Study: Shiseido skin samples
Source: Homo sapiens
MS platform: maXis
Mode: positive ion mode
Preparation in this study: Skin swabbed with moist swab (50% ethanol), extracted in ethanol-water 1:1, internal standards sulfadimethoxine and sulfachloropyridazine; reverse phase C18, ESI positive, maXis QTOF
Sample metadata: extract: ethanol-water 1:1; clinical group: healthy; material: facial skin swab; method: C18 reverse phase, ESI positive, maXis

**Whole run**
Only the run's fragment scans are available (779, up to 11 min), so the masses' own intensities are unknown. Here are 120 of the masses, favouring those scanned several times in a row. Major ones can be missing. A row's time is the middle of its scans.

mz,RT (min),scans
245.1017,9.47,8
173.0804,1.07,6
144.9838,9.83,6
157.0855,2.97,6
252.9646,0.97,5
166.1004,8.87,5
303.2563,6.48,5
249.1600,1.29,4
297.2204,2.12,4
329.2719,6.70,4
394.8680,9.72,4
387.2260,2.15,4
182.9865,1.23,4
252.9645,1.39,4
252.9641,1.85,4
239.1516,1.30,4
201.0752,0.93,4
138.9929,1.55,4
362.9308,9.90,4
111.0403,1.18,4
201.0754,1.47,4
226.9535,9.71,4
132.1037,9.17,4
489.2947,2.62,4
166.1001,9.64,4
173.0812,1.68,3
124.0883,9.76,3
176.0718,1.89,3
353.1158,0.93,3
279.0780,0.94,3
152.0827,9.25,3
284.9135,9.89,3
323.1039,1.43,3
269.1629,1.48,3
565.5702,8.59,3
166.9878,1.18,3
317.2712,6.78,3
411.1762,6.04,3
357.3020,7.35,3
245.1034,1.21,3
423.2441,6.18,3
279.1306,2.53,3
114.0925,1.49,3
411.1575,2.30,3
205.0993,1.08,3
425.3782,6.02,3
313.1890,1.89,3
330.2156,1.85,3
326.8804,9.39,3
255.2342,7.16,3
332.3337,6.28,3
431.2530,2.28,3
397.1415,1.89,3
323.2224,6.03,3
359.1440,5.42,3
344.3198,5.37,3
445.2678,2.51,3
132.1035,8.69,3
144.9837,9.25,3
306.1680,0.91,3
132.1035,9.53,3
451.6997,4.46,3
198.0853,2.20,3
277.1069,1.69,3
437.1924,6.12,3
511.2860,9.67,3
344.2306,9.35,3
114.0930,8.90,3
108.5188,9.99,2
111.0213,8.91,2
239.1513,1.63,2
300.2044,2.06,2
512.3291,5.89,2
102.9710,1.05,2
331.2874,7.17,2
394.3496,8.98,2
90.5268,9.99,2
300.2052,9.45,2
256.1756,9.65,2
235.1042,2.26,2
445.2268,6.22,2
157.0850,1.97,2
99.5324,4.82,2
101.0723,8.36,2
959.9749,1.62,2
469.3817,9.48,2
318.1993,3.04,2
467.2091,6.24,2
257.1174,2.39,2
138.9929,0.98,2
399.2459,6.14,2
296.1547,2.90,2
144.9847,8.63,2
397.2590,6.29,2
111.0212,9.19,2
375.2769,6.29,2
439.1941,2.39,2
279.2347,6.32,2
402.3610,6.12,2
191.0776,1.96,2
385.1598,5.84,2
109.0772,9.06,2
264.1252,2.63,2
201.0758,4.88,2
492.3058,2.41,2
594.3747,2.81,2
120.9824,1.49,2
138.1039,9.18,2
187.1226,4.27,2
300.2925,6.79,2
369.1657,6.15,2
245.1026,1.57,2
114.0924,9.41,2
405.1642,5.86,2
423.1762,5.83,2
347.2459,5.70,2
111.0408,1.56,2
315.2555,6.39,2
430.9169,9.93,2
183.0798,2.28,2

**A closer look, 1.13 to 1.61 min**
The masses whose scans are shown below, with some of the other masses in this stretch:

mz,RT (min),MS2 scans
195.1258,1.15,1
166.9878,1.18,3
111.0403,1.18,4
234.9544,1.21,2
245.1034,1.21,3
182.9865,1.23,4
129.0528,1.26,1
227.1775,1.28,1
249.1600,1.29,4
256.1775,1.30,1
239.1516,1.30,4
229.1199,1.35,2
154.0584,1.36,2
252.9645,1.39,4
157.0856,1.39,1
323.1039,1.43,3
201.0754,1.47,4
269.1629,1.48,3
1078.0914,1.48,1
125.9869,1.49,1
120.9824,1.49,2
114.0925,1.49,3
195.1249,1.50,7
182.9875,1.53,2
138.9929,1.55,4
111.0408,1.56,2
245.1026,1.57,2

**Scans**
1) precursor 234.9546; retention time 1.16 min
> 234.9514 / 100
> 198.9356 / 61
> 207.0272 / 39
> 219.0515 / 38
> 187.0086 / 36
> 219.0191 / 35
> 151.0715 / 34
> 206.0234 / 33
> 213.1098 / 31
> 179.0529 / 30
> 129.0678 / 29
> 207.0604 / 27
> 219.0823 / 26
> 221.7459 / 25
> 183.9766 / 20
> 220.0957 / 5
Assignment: Reads as inorganic or metal-containing ion. A better scan would help confirm this. Estimated probability 0.65.

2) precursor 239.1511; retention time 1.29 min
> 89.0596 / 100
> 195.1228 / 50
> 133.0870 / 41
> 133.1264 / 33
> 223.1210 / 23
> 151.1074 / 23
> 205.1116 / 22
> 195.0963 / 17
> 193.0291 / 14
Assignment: [M+H]+ of C10H22O6; best candidate, uncertain: pentaethylene glycol, OCCOCCOCCOCCOCCO. Estimated probability 0.57.
Annotated peaks:
- 89.0596 C4H9O2+
- 133.0870 C6H13O3+
- 195.1228 C8H19O5+ (C2H4O lost)
Ranked candidates for C10H22O6 [M+H]+:
- pentaethylene glycol, OCCOCCOCCOCCOCCO, p=0.57
- something else, p=0.43

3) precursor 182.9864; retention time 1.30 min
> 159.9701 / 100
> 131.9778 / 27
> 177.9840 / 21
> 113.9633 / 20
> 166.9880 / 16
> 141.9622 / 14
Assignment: Reads as inorganic or metal-containing ion. Estimated probability 0.80.

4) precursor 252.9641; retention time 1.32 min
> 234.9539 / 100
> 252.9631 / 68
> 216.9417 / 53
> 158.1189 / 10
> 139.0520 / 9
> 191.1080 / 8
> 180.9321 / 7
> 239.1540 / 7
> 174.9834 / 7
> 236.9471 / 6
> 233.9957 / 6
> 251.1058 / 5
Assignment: Reads as inorganic or metal-containing ion. Estimated probability 0.80.

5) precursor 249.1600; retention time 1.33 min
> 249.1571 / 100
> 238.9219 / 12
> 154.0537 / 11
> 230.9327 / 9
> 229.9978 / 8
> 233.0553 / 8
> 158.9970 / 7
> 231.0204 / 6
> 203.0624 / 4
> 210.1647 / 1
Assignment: Tentative composition C12H22N2NaO2+. A better scan would help confirm this.

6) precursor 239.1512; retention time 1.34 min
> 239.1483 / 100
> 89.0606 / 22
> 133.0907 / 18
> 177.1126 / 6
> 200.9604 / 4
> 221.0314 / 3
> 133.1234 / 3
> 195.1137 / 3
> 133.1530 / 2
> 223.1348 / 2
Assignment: [M+H]+ of C10H22O6, probably pentaethylene glycol, OCCOCCOCCOCCOCCO. Estimated probability 0.86. Class: Organooxygen compounds. A better scan would help confirm this.
Annotated peaks:
- 89.0606 C4H9O2+ (piece *CCOCCO)
- 133.1234 C7H17O2+
- 177.1126 C8H17O4+ (piece *CCOCCOCCOCCO)
- 239.1483 precursor
Ranked candidates for C10H22O6 [M+H]+:
- pentaethylene glycol, OCCOCCOCCOCCOCCO, p=0.86
- something else, p=0.14

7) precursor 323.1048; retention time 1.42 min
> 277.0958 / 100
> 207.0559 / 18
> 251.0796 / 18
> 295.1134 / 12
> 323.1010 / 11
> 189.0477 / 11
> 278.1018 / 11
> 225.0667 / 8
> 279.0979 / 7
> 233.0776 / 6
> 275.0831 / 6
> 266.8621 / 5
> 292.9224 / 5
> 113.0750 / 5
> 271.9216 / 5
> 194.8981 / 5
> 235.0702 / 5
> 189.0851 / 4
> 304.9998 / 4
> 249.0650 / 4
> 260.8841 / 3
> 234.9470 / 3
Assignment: Tentative composition C18H15N2O4+. A better scan would help confirm this. Estimated probability 0.73.
Annotated peaks:
- 207.0559 C13H7N2O+
- 225.0667 C13H9N2O2+ (C5H6O2 lost)
- 235.0702 C11H11N2O4+ (C7H4 lost)
- 251.0796 C15H11N2O2+ (C3H4O2 lost)
- 275.0831 C17H11N2O2+ (CH4O2 lost)
- 277.0958 C17H13N2O2+ (CH2O2 lost)
- 323.1010 precursor
Ranked candidates for C18H14N2O4 [M+H]+:
- CC(C(=O)O)N1C(=O)c2ccccc2N2C(=O)c3ccccc3C21 (in silico), p=0.12
- something else, p=0.88

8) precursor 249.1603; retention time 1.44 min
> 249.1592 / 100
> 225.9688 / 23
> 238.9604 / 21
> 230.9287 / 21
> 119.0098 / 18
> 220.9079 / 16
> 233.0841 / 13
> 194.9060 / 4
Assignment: Tentative composition C12H22N2NaO2+. A better scan would help confirm this.

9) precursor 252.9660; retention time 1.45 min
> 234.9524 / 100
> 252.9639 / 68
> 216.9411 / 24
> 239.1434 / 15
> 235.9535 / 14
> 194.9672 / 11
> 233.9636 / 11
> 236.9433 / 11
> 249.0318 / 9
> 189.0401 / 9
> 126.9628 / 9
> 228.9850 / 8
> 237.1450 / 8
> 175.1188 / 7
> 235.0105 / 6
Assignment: Reads as inorganic or metal-containing ion. A better scan would help confirm this. Estimated probability 0.74.

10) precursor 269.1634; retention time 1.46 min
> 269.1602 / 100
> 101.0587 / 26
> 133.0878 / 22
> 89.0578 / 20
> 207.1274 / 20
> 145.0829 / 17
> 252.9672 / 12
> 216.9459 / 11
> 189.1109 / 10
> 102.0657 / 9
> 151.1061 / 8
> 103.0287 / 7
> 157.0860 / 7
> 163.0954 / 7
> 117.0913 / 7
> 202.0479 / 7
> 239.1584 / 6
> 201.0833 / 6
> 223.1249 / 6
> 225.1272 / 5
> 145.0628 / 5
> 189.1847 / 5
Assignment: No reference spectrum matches. Formula: undetermined. By mass alone: 151.1061 C5H15N2O3+.

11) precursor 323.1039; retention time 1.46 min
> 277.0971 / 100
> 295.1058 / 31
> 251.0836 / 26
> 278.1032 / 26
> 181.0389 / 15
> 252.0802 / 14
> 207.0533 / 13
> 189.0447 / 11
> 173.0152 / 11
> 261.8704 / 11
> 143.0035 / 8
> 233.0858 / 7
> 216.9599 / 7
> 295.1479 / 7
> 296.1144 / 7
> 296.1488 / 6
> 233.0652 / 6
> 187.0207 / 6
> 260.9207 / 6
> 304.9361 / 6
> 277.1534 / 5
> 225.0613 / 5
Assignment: Tentative composition C18H15N2O4+. A better scan would help confirm this. Estimated probability 0.73.
Annotated peaks:
- 251.0836 C15H11N2O2+ (C3H4O2 lost)
- 277.0971 C17H13N2O2+ (CH2O2 lost)
- 295.1058 C17H15N2O3+ (CO lost)

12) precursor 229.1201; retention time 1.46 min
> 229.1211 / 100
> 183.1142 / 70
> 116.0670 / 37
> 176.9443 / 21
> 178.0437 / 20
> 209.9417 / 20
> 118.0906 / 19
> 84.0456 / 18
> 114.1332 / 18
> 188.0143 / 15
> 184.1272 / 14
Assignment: [M+H]+ of C10H16N2O4; probably Pyroglutamylvaline, CC(C)C(NC(=O)C1CCC(=O)N1)C(=O)O or a near isomer.

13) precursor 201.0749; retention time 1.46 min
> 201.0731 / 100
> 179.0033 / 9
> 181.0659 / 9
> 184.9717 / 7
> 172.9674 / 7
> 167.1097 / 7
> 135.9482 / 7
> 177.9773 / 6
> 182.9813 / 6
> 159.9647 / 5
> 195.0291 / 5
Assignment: Reads as inorganic or metal-containing ion. A better scan would help confirm this. Estimated probability 0.78.

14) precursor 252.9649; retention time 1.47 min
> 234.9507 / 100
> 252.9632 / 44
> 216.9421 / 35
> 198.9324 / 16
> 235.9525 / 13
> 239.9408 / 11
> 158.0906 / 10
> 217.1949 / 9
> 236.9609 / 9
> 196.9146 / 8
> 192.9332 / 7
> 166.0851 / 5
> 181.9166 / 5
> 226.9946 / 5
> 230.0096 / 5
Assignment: Reads as inorganic or metal-containing ion. Estimated probability 0.80.

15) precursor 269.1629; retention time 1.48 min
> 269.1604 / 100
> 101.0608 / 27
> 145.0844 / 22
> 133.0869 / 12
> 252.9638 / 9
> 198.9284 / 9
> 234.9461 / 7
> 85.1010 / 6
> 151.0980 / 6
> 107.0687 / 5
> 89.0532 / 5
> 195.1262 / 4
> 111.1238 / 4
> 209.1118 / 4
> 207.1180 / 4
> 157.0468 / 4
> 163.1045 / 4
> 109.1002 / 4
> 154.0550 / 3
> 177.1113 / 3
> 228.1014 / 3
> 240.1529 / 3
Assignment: C11H25O7+; most likely C11H24O7 as [M+H]+. No structure assigned. A better scan would help confirm this. Estimated probability 0.82.
Annotated peaks:
- 85.1010 C6H13+
- 101.0608 C5H9O2+
- 107.0687 C4H11O3+
- 109.1002 C8H13+
- 133.0869 C6H13O3+
- 145.0844 C7H13O3+
- 151.0980 C6H15O4+
- 177.1113 C8H17O4+ (C3H8O3 lost)
- 269.1604 precursor
Ranked candidates for C11H24O7 [M+H]+:
- 1,3-bis[2-(2-hydroxyethoxy)ethoxy]propan-2-ol, OCCOCCOCC(O)COCCOCCO, p=0.11
- OCCOCCOCCOCC(O)COCCO (in silico), p=0.06
- something else, p=0.83

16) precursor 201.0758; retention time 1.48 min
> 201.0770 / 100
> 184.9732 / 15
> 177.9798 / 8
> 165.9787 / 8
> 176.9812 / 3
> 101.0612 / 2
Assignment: Reads as inorganic or metal-containing ion. A better scan would help confirm this. Estimated probability 0.78.

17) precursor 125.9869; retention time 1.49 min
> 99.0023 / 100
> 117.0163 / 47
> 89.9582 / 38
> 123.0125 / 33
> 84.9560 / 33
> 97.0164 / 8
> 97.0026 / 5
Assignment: Reads as inorganic or metal-containing ion. A better scan would help confirm this. Estimated probability 0.57.

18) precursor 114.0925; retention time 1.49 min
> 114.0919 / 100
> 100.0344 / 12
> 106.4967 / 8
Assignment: Tentative composition C6H12NO+. A better scan would help confirm this.

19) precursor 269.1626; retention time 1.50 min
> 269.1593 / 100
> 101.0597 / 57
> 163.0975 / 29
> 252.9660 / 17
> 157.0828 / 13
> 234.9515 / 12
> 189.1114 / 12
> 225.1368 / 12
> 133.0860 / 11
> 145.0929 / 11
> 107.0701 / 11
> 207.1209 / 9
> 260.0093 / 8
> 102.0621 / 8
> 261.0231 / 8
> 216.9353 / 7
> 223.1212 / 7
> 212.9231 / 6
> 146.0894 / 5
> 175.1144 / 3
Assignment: C11H25O7+; most likely C11H24O7 as [M+H]+. No structure assigned. A better scan would help confirm this. Estimated probability 0.75.
Annotated peaks:
- 101.0597 C5H9O2+
- 107.0701 C4H11O3+
- 133.0860 C6H13O3+
- 163.0975 C7H15O4+
- 189.1114 C9H17O4+
- 207.1209 C9H19O5+ (C2H6O2 lost)
- 269.1593 precursor
Ranked candidates for C11H24O7 [M+H]+:
- 1,3-bis[2-(2-hydroxyethoxy)ethoxy]propan-2-ol, OCCOCCOCC(O)COCCOCCO, p=0.10
- OCCOCCOCCOCC(O)COCCO (in silico), p=0.05
- something else, p=0.85

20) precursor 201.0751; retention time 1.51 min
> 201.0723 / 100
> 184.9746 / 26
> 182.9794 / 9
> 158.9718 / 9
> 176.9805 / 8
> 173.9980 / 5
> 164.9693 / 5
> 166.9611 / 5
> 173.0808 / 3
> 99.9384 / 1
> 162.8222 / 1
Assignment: Reads as inorganic or metal-containing ion. Estimated probability 0.80.

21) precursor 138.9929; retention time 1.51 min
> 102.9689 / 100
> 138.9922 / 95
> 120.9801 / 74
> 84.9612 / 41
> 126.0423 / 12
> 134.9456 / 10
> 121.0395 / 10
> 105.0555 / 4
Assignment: Probably not a sample metabolite as such: calcium adduct ion, CaCH7O5+. Estimated probability 0.79.

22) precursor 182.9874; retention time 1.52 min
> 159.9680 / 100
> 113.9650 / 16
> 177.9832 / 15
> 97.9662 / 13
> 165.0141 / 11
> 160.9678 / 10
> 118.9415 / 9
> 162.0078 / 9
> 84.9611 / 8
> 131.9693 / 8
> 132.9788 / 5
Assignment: Reads as inorganic or metal-containing ion. Estimated probability 0.80.

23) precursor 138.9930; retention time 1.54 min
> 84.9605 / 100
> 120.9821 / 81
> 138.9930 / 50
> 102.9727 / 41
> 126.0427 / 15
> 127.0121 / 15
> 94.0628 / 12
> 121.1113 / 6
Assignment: Probably not a sample metabolite as such: calcium adduct ion, CaCH7O5+. Estimated probability 0.79.

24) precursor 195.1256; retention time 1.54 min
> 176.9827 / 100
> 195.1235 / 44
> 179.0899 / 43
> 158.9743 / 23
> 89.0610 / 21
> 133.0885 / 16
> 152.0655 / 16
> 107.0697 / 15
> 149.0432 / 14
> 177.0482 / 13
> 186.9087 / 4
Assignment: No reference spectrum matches. Formula: undetermined. By mass alone: 89.0610 C4H9O2+.

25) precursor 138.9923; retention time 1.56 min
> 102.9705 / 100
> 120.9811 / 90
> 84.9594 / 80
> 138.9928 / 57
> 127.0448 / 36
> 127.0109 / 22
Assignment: Probably not a sample metabolite as such: calcium adduct ion, CaCH7O5+. Estimated probability 0.79.

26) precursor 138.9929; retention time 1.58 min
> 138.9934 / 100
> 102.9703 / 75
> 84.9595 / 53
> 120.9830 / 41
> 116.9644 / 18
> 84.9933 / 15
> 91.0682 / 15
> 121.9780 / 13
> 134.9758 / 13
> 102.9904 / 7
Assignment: Probably not a sample metabolite as such: calcium adduct ion, CaCH7O5+. A better scan would help confirm this. Estimated probability 0.75.

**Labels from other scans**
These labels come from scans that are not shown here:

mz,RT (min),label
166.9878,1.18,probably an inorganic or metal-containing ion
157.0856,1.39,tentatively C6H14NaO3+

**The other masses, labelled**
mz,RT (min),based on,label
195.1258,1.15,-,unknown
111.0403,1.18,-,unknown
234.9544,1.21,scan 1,probably an inorganic or metal-containing ion
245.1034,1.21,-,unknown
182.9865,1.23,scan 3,probably an inorganic or metal-containing ion
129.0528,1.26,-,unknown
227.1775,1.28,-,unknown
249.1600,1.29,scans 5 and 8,tentatively C12H22N2NaO2+
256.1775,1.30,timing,"probably [M+NH4]+ of the molecule that gives 239.1516 (likely pentaethylene glycol), usually a lab contaminant"
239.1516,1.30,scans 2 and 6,"likely pentaethylene glycol, C10H22O6 [M+H]+, usually a lab contaminant"
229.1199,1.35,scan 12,"likely Pyroglutamylvaline or an isomer, C10H16N2O4 [M+H]+"
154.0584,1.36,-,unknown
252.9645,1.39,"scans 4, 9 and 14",probably an inorganic or metal-containing ion
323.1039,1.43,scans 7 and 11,tentatively C18H15N2O4+
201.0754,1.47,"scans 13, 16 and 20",probably an inorganic or metal-containing ion
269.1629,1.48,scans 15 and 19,probably C11H24O7 [M+H]+
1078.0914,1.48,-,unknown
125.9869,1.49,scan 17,probably an inorganic or metal-containing ion
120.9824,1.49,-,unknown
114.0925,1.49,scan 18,tentatively C6H12NO+
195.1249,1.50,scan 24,unknown
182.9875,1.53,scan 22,probably an inorganic or metal-containing ion
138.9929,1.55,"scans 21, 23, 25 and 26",probably a calcium adduct ion
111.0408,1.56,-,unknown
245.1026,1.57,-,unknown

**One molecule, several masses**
- At 1.30 min, 2 masses probably come from one molecule, likely pentaethylene glycol (C10H22O6), usually a lab contaminant: 239.1516 [M+H]+ and 256.1775 [M+NH4]+.